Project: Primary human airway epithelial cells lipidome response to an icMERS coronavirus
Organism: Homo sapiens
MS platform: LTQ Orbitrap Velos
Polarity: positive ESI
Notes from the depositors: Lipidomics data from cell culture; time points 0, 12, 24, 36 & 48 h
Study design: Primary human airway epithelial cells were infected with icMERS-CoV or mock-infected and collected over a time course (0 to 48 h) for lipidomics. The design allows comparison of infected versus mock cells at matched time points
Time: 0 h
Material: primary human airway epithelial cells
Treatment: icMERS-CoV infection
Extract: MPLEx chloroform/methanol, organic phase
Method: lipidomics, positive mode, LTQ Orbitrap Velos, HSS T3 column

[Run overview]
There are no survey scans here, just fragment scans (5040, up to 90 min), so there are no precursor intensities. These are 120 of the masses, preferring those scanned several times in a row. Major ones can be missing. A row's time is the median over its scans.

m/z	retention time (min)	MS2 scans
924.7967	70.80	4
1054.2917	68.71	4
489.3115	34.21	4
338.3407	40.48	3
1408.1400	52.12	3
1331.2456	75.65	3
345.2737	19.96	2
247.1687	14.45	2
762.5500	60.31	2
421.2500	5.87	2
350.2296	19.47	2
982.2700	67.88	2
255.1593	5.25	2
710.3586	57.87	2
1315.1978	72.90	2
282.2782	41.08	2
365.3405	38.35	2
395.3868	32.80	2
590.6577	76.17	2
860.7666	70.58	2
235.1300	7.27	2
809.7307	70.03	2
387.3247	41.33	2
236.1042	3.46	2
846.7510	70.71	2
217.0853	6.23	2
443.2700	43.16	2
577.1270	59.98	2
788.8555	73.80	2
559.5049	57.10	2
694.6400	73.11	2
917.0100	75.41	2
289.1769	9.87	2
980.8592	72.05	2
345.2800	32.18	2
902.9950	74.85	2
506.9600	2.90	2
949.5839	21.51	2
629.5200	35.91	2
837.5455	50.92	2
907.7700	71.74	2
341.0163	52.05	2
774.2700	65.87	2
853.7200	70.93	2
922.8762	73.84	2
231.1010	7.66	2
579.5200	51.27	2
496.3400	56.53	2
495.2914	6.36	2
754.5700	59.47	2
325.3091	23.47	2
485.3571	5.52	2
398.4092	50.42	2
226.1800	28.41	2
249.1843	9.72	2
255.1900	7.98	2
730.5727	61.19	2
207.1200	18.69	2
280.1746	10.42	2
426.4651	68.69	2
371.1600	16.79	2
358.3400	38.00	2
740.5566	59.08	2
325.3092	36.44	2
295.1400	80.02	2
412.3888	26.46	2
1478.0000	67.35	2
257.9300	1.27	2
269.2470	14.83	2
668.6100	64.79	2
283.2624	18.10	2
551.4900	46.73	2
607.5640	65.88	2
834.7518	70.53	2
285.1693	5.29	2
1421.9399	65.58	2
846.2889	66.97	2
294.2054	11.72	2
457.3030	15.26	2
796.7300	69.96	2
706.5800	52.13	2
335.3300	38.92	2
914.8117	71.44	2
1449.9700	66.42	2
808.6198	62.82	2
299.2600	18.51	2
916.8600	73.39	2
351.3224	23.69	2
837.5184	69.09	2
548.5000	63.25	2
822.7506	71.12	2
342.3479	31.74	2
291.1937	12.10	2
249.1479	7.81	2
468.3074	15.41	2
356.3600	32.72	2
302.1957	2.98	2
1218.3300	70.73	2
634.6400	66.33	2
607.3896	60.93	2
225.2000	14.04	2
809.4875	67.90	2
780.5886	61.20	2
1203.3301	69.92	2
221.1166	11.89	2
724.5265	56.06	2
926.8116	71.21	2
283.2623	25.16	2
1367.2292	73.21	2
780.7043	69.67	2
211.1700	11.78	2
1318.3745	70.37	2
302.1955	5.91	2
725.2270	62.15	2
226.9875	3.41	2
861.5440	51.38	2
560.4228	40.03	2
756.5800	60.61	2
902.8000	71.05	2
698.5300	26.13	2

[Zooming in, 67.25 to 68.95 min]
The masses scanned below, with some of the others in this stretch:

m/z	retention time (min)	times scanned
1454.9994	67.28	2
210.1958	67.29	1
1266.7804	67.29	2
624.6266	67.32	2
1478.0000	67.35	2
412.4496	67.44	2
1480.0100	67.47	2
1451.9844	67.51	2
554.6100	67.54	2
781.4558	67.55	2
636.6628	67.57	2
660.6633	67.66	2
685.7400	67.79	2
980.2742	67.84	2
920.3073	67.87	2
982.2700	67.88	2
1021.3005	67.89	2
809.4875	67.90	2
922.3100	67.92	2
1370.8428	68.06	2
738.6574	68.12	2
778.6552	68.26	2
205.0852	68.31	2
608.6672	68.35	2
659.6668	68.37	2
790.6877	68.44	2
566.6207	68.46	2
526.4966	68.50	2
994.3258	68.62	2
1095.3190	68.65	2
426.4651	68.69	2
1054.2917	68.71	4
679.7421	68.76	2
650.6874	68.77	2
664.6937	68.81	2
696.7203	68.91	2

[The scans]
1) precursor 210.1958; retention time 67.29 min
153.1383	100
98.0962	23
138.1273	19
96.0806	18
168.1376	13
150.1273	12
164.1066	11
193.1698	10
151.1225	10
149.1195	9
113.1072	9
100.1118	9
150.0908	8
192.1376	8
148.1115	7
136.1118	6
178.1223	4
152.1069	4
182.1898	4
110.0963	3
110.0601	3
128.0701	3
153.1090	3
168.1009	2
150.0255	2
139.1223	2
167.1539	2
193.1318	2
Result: Likely formula C12H23N3 ([M+H]+, ion C12H24N3+).
Annotated peaks:
96.0806 = C6H10N+
98.0962 = C6H12N+
100.1118 = C6H14N+
113.1072 = C6H13N2+ (loss of C6H11N)
136.1118 = C9H14N+ (loss of C3H10N2)
138.1273 = C9H16N+ (loss of C3H8N2)
150.1273 = C10H16N+ (loss of C2H8N2)
151.1225 = C9H15N2+ (loss of C3H9N)
153.1383 = C9H17N2+ (loss of C3H7N)
193.1698 = C12H21N2+ (loss of NH3)

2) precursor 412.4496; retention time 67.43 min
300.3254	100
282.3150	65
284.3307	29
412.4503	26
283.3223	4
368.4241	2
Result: Likely formula C27H58NO ([M]+, ion C27H58NO+).
Annotated peaks:
282.3150 = C19H40N+
284.3307 = C19H42N+
300.3254 = C19H42NO+
412.4503 = C27H58NO+ (precursor)

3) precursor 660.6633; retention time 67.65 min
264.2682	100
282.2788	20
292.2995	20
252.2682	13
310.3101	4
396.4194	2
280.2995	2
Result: Fragments are those of a ceramide. Mass fits Cer 18:1;O2/26:0, C44H87NO3, as [M+H-H2O]+.
Annotated peaks:
252.2682 = C17H34N+
264.2682 = C18H34N+
282.2788 = C18H36NO+
292.2995 = C20H38N+

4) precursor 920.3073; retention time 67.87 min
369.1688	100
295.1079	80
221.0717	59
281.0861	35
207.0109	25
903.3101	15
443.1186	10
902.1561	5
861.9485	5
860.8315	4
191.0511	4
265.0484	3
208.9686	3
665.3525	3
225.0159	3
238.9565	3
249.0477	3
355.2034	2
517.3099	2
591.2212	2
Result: Likely siloxane background ion. A better scan would help confirm this.

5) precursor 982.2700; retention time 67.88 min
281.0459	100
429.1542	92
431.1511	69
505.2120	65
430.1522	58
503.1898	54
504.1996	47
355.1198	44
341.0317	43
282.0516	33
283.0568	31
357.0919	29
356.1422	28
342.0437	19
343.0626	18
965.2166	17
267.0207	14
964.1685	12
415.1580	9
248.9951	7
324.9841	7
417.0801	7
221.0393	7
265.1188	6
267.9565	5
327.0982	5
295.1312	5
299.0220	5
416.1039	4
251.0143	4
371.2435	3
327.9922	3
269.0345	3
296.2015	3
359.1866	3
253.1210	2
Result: Likely siloxane background ion. A better scan would help confirm this.

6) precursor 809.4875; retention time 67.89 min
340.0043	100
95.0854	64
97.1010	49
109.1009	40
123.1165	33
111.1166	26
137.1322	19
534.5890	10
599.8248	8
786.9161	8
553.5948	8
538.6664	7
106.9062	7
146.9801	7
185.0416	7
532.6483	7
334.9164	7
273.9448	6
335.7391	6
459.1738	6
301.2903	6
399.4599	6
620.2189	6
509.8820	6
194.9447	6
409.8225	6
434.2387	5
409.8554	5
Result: Small ions: 137.1322 C10H17+, 123.1165 C9H15+, 111.1166 C8H15+, 109.1009 C8H13+, 97.1010 C7H13+, 95.0854 C7H11+. Formula: undetermined. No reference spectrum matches.

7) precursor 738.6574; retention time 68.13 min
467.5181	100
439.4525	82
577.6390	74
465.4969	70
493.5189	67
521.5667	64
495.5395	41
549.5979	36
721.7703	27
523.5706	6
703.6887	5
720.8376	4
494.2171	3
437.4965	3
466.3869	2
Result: Ion formula C45H88NO6+; adduct and structure open. A better scan would help confirm this.

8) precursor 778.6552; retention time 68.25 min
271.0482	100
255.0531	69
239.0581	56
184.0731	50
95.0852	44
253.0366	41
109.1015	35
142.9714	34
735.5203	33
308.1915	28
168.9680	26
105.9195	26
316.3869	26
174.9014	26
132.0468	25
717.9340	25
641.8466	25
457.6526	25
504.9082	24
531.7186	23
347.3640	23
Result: Small ions: 109.1015 C8H13+, 95.0852 C7H11+. Formula: undetermined. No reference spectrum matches.

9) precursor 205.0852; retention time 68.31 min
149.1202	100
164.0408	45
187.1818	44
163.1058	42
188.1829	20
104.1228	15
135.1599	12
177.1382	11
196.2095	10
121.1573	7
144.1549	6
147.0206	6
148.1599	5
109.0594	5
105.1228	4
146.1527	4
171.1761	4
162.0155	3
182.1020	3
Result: Ion formula C12H13O3+; adduct and structure open. A better scan would help confirm this. Much of the strong signal is not assigned to this ion.

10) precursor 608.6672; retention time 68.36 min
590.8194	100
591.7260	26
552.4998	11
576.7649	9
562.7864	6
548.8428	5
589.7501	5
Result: Likely inorganic or metal-containing ion.

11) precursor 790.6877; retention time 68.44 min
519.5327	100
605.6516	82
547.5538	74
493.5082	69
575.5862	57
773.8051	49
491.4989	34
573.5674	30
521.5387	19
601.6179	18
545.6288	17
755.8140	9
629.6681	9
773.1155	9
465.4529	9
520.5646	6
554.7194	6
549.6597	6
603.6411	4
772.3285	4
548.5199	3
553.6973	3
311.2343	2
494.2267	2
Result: Ion formula C49H92NO6+; adduct and structure open. A better scan would help confirm this.

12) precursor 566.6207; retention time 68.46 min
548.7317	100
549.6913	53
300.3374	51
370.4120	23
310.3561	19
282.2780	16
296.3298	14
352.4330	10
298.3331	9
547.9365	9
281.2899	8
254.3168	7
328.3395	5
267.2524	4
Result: Ion formula C38H80NO+; adduct and structure open. A better scan would help confirm this.

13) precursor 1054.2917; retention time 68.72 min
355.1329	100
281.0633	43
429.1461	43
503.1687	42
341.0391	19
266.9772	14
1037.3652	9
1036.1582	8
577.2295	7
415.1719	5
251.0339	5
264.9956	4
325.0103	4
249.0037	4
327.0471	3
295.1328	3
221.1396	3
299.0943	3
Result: Likely siloxane background ion. A better scan would help confirm this.

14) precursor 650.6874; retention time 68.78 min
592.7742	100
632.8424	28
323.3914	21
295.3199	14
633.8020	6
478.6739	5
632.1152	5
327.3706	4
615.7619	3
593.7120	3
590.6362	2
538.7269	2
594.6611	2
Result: Likely inorganic or metal-containing ion.

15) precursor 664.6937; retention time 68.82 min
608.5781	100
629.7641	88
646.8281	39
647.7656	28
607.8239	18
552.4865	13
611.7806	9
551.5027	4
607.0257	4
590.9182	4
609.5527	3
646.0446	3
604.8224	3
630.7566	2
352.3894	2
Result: Ion formula probably C44H90NO2+. A better scan would help confirm this. Much of the strong signal is not assigned to this ion.

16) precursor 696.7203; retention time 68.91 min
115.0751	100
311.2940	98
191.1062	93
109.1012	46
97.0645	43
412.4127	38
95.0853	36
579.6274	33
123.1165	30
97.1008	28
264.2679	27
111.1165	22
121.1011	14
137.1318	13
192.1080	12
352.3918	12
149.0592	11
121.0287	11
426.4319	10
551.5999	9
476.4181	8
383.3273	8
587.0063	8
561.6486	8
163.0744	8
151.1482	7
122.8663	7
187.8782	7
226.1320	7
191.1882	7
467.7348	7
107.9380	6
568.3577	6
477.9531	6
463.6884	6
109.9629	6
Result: Candidate ion formulas, none certain: C45H94NO3+, score 0.67. Assuming C45H94NO3+: assigned ions: 412.4127 C26H54NO2+, 352.3918 C24H50N+, 311.2940 C20H39O2+, 264.2679 C18H34N+, 151.1482 C11H19+, 137.1318 C10H17+, 123.1165 C9H15+, 121.1011 C9H13+, 115.0751 C6H11O2+, 111.1165 C8H15+, 109.1012 C8H13+, 97.1008 C7H13+, 97.0645 C6H9O+, 95.0853 C7H11+. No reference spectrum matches.

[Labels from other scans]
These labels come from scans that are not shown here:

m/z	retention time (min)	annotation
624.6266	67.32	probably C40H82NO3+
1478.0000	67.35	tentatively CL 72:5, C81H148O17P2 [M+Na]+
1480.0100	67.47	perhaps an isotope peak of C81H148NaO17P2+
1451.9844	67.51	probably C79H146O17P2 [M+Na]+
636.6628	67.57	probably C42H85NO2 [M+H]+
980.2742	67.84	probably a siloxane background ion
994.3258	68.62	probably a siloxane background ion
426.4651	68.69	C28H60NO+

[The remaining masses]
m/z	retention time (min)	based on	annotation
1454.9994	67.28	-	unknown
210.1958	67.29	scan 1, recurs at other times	probably C12H23N3 [M+H]+ (perhaps background, or a peak's tail)
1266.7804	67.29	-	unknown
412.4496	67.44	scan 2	probably C27H58NO [M]+
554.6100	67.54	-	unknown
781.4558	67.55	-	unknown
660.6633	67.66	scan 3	Cer 18:1;O2/26:0, C44H87NO3 [M+H-H2O]+
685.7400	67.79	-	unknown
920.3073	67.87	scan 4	probably a siloxane background ion
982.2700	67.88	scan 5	probably a siloxane background ion
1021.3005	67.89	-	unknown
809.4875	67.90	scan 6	unknown
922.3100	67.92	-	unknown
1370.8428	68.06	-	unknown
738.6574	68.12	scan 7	probably C45H88NO6+
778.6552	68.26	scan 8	unknown
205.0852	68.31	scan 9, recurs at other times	probably C12H13O3+ (the spectrum may be mixed) (perhaps background, or a peak's tail)
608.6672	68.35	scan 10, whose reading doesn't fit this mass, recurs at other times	unknown (perhaps background, or a peak's tail)
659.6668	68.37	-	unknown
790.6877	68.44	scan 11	probably C49H92NO6+
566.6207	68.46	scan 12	probably C38H80NO+
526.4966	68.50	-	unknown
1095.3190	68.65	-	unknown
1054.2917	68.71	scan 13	probably a siloxane background ion
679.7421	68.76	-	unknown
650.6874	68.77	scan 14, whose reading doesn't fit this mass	unknown
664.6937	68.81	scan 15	tentatively C44H90NO2+ (the spectrum may be mixed)
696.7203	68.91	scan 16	unknown